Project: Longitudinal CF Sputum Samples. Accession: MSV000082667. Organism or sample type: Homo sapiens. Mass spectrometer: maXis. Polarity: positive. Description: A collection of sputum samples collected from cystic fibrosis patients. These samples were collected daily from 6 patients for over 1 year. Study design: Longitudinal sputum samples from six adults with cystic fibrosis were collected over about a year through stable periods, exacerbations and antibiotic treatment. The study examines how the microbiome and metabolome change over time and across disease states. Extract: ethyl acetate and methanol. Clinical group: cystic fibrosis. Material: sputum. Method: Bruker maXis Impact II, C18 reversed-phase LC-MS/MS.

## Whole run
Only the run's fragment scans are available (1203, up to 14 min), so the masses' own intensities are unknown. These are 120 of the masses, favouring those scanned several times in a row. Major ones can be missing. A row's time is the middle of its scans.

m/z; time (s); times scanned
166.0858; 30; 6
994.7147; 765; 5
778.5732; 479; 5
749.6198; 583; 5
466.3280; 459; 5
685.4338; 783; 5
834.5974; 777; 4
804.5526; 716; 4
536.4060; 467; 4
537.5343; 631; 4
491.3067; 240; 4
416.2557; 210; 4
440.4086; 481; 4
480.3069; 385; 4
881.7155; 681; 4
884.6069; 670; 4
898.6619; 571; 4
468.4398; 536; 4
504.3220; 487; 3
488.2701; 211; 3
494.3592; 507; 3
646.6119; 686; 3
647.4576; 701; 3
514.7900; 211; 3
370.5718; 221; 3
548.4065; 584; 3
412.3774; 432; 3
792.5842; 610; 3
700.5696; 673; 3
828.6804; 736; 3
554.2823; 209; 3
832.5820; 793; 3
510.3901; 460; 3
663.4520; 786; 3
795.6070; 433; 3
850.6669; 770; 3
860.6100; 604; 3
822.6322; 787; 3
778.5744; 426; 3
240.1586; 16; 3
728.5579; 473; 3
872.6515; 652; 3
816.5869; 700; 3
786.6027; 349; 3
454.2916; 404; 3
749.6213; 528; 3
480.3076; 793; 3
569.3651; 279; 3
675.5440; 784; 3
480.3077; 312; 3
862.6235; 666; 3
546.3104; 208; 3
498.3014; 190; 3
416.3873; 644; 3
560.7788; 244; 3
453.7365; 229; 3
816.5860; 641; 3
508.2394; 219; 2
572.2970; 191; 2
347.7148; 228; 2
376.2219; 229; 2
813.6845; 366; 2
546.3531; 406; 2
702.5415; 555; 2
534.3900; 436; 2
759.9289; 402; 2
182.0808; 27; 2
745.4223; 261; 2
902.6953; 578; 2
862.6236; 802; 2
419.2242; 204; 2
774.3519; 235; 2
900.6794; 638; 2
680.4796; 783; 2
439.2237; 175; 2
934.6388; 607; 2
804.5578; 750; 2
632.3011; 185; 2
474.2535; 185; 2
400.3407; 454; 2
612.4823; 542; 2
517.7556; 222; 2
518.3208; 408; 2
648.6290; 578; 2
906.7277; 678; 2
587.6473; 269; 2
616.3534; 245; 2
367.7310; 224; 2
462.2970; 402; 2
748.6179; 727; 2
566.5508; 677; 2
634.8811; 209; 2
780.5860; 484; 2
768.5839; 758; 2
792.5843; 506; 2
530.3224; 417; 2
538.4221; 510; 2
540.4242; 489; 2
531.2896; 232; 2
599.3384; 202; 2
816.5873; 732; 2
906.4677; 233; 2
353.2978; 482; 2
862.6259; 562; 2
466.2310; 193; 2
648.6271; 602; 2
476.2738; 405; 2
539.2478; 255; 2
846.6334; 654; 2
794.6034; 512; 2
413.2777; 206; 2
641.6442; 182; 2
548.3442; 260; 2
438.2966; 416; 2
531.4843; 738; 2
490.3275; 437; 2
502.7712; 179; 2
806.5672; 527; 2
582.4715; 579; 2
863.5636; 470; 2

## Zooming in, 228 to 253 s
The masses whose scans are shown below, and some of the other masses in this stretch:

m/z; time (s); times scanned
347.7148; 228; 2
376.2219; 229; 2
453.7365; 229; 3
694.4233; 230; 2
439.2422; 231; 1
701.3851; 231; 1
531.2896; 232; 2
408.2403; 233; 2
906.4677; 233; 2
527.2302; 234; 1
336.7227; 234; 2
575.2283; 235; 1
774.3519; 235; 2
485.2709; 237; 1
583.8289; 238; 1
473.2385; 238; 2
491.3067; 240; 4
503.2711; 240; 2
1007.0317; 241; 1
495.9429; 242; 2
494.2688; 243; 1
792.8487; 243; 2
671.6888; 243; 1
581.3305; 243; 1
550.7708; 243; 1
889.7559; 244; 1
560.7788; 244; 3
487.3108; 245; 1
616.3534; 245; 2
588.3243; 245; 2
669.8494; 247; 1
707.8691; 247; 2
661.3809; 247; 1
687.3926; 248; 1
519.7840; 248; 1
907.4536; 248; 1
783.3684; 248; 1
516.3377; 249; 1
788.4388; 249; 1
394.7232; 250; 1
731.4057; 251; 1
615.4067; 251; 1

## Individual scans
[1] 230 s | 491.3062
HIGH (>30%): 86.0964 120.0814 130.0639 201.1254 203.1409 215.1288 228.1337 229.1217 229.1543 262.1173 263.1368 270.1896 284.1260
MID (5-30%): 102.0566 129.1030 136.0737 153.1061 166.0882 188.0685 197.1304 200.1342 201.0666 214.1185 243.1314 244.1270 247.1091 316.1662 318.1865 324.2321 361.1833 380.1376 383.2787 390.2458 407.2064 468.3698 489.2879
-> By mass alone: 130.0639 C9H8N+, 86.0964 C5H12N+. Often a marker: 130.0639 (indole methylene), 86.0964 (leucine or isoleucine immonium); isomers are possible.

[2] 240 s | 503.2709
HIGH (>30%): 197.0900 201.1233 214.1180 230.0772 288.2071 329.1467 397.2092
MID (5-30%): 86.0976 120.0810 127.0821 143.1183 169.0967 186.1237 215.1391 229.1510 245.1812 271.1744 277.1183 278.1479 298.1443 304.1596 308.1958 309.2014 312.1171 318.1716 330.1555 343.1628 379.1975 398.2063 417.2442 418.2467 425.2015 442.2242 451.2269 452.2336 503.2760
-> By mass alone: 169.0967 C8H13N2O2+, 143.1183 C7H15N2O+, 120.0810 C8H10N+. Often a marker: 120.0810 (phenylalanine immonium); isomers are possible.

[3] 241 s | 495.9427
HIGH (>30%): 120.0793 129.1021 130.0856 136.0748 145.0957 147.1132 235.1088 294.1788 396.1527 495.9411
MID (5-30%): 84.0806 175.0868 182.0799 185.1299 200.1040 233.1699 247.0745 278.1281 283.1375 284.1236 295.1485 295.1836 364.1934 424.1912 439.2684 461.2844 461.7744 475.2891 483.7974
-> By mass alone: 129.1021 C6H13N2O+, 84.0806 C5H10N+. Often a marker: 84.0806 (lysine or pipecolate immonium); isomers are possible.

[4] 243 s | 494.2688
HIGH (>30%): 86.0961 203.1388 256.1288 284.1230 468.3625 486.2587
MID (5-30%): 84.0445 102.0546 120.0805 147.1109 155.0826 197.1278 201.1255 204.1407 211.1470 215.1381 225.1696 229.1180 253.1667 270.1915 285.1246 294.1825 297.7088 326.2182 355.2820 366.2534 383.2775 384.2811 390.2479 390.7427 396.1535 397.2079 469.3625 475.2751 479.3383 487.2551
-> By mass alone: 120.0805 C8H10N+, 102.0546 C4H8NO2+, 86.0961 C5H12N+, 84.0445 C4H6NO+. Often a marker: 120.0805 (phenylalanine immonium), 86.0961 (leucine or isoleucine immonium); isomers are possible.

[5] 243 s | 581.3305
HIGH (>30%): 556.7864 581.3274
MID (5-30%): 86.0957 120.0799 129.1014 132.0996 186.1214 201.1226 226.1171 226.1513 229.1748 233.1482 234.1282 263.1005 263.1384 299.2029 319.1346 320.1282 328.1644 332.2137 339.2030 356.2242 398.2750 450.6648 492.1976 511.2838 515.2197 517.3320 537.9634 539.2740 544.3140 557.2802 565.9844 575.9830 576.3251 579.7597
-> By mass alone: 120.0799 C8H10N+, 86.0957 C5H12N+. Often a marker: 120.0799 (phenylalanine immonium), 86.0957 (leucine or isoleucine immonium); isomers are possible.

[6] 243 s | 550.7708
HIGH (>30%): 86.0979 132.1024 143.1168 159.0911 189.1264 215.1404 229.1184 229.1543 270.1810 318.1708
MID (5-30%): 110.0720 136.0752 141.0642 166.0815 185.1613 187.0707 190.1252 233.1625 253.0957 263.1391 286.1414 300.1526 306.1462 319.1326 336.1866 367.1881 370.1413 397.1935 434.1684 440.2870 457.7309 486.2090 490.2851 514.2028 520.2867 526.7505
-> By mass alone: 159.0911 C10H11N2+, 132.1024 C6H14NO2+. Often a marker: 159.0911 (tryptophan immonium); isomers are possible.

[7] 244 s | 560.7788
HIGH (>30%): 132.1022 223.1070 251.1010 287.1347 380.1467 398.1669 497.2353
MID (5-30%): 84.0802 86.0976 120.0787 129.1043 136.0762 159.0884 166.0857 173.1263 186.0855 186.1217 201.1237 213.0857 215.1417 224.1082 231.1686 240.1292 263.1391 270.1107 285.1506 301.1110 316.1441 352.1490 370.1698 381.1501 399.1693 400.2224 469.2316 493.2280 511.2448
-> By mass alone: 136.0762 C8H10NO+, 132.1022 C6H14NO2+, 84.0802 C5H10N+.

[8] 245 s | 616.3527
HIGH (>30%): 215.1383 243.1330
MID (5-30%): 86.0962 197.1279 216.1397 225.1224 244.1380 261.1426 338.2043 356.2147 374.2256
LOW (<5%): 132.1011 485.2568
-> Ion C28H50N5O10+, likely [M+H]+ of C28H49N5O10; structure open.
Fragment ions: m/z 485.2568 C22H37N4O8+ | m/z 374.2256 C17H32N3O6+ | m/z 243.1330 C11H19N2O4+ | m/z 225.1224 C11H17N2O3+ | m/z 215.1383 C10H19N2O3+ | m/z 197.1279 C10H17N2O2+ | m/z 86.0962 C5H12N+

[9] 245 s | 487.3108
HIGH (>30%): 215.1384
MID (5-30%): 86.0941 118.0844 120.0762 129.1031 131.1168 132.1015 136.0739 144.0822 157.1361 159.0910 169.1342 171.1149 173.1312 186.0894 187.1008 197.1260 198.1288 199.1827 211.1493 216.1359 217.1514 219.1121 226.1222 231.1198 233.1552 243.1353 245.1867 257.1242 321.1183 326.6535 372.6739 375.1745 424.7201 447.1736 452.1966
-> Tentative composition C23H43N4O7+.
Fragment ions: m/z 257.1242 C10H17N4O4+ | m/z 245.1867 C15H23N3+• | m/z 226.1222 C15H16NO+ | m/z 219.1121 C12H15N2O2+ | m/z 215.1384 C10H19N2O3+ | m/z 173.1312 C13H17+ | m/z 159.0910 C10H11N2+ | m/z 136.0739 C6H8N4+• | m/z 132.1015 C6H14NO2+ | m/z 131.1168 C6H15N2O+ | m/z 120.0762 C3H10N3O2+

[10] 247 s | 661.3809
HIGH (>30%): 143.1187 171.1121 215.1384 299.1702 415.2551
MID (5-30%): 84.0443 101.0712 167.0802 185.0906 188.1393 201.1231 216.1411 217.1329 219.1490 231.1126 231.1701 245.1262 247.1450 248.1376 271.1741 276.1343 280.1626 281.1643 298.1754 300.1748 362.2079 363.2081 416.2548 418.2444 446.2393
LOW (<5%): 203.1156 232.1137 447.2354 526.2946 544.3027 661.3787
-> By mass alone: 101.0712 C4H9N2O+, 84.0443 C4H6NO+.

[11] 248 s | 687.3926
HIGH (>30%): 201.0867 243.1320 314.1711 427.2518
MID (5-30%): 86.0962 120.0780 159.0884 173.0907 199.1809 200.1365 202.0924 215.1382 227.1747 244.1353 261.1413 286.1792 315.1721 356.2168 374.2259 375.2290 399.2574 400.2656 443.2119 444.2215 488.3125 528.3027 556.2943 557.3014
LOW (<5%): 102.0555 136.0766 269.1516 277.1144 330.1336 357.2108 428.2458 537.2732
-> Ion C31H55N6O11+, likely [M+H]+ of C31H54N6O11; structure open.
Fragment ions: m/z 556.2943 C25H42N5O9+ | m/z 537.2732 C22H41N4O11+ | m/z 488.3125 C27H42N3O5+ | m/z 444.2215 C21H34NO9+ | m/z 443.2119 C19H31N4O8+ | m/z 400.2656 C16H38N3O8+ | m/z 356.2168 C17H30N3O5+ | m/z 314.1711 C14H24N3O5+ | m/z 286.1792 C18H24NO2+ | m/z 277.1144 C9H17N4O6+ | m/z 227.1747 C12H23N2O2+ | m/z 215.1382 C10H19N2O3+ | m/z 199.1809 C11H23N2O+ | m/z 173.0907 C7H13N2O3+ | m/z 102.0555 C4H8NO2+ | m/z 86.0962 C5H12N+

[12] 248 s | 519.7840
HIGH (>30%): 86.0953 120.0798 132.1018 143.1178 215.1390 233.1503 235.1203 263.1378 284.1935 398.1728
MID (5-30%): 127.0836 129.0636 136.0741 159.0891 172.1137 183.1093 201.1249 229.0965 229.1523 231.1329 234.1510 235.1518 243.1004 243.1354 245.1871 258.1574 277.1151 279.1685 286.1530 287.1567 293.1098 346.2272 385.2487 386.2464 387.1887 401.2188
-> By mass alone: 143.1178 C7H15N2O+, 132.1018 C6H14NO2+, 120.0798 C8H10N+, 86.0953 C5H12N+. Often a marker: 120.0798 (phenylalanine immonium), 86.0953 (leucine or isoleucine immonium); isomers are possible.

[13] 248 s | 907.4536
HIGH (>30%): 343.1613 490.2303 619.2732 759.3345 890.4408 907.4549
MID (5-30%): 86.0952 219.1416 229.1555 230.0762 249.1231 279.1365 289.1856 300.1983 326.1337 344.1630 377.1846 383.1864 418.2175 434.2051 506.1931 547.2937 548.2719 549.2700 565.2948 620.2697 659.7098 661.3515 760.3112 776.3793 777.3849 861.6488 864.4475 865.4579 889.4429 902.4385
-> Precursor loses H2O to 889.4429, HNCO to 864.4475.

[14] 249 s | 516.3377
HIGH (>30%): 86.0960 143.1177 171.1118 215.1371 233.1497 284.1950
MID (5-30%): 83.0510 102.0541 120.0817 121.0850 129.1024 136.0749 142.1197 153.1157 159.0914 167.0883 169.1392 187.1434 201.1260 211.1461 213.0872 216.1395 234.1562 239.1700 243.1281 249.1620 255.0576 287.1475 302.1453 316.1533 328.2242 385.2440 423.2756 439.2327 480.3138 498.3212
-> Ion C24H46N5O7+, likely [M+H]+ of C24H45N5O7; structure open. Class: Carboxylic acids and derivatives.
Fragment ions: m/z 385.2440 C18H33N4O5+ | m/z 302.1453 C11H20N5O5+ | m/z 287.1475 C14H23O6+ | m/z 284.1950 C14H26N3O3+ | m/z 249.1620 C19H21+ | m/z 243.1281 C6H19N4O6+ | m/z 239.1700 C8H23N4O4+ | m/z 234.1562 C8H20N5O3+ | m/z 233.1497 C10H21N2O4+ | m/z 213.0872 C9H13N2O4+ | m/z 201.1260 C14H17O+ | m/z 187.1434 C9H19N2O2+ | m/z 171.1118 C8H15N2O2+ | m/z 159.0914 C10H11N2+ | m/z 143.1177 C7H15N2O+ | m/z 136.0749 C8H10NO+ | m/z 129.1024 C6H13N2O+ | m/z 121.0850 C5H13O3+ | m/z 102.0541 C4H8NO2+ | m/z 86.0960 C5H12N+

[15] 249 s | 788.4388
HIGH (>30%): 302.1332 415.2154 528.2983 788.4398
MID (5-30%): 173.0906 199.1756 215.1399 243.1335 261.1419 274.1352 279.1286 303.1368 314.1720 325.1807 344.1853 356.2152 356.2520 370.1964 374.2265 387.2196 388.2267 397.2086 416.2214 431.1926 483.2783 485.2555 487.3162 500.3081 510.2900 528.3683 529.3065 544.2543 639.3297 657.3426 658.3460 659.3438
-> Ion C35H62N7O13+, likely [M+H]+ of C35H61N7O13; structure open.
Fragment ions: m/z 788.4398 precursor | m/z 658.3460 C33H48N5O9+ | m/z 544.2543 C18H38N7O12+ | m/z 529.3065 C21H45N4O11+ | m/z 487.3162 C28H43N2O5+ | m/z 374.2265 C17H32N3O6+ | m/z 314.1720 C15H20N7O+ | m/z 302.1332 C12H20N3O6+ | m/z 279.1286 C9H19N4O6+ | m/z 274.1352 C6H20N5O7+

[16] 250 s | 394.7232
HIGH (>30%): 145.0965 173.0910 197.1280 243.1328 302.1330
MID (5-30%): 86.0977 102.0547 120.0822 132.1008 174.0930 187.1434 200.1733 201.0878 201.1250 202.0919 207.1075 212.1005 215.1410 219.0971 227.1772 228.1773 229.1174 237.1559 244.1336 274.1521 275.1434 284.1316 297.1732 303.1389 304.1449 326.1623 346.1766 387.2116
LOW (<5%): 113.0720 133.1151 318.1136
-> By mass alone: 173.0910 C7H13N2O3+, 145.0965 C6H13N2O2+, 102.0547 C4H8NO2+.

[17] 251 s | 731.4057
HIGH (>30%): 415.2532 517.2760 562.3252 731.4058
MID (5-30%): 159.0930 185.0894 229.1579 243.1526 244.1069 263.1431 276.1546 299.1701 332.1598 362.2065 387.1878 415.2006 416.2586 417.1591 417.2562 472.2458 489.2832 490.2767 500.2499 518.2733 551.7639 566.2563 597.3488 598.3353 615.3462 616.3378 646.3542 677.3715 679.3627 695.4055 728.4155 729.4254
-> Tentative composition C35H55N8O9+. A better scan would help confirm this.
Fragment ions: m/z 731.4058 precursor | m/z 646.3542 C31H48N7O8+ (C4H7NO lost) | m/z 616.3378 C34H44N6O5+• | m/z 566.2563 C24H36N7O9+ | m/z 500.2499 C25H34N5O6+ | m/z 263.1431 C19H19O+ | m/z 244.1069 C13H14N3O2+ | m/z 229.1579 C16H21O+

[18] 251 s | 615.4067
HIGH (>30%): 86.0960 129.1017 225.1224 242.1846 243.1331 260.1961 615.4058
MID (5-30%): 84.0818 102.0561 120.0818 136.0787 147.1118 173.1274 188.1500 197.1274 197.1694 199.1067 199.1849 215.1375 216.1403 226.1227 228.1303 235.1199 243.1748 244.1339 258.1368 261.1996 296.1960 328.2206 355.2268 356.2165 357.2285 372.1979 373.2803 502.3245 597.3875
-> Ion C29H55N6O8+, likely [M+H]+ of C29H54N6O8; structure open.
Fragment ions: m/z 615.4058 precursor | m/z 373.2803 C18H37N4O4+ | m/z 356.2165 C17H30N3O5+ | m/z 296.1960 C15H26N3O3+ | m/z 260.1961 C12H26N3O3+ | m/z 243.1748 C17H23O+ | m/z 243.1331 C11H19N2O4+ | m/z 228.1303 C5H18N5O5+ | m/z 225.1224 C11H17N2O3+ | m/z 215.1375 C10H19N2O3+ | m/z 199.1067 C9H15N2O3+ | m/z 197.1274 C10H17N2O2+ | m/z 188.1500 C7H18N5O+ | m/z 173.1274 C8H17N2O2+ | m/z 147.1118 C6H15N2O2+ | m/z 129.1017 C6H13N2O+ | m/z 86.0960 C5H12N+

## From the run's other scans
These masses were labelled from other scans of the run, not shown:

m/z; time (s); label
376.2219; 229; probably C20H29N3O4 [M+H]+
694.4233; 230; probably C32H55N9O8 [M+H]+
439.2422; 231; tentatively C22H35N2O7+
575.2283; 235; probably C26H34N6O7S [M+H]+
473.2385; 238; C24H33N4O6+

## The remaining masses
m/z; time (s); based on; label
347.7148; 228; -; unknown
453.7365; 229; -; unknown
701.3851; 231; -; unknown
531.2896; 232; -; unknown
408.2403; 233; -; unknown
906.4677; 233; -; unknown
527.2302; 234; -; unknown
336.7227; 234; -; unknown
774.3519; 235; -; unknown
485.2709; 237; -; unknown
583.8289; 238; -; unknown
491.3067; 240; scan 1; unknown
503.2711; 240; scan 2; unknown
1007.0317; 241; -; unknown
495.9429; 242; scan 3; unknown
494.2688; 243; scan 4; unknown
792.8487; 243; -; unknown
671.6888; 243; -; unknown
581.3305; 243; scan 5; unknown
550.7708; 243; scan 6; unknown
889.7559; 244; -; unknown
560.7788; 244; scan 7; unknown
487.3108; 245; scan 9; tentatively C23H43N4O7+
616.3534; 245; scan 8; probably C28H49N5O10 [M+H]+
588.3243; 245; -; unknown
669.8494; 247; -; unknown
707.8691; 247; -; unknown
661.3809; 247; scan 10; unknown
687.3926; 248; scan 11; probably C31H54N6O11 [M+H]+
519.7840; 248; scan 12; unknown
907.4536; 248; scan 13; unknown
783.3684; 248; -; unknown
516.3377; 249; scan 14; probably C24H45N5O7 [M+H]+
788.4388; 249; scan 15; probably C35H61N7O13 [M+H]+
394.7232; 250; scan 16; unknown
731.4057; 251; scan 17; tentatively C35H55N8O9+
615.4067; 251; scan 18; probably C29H54N6O8 [M+H]+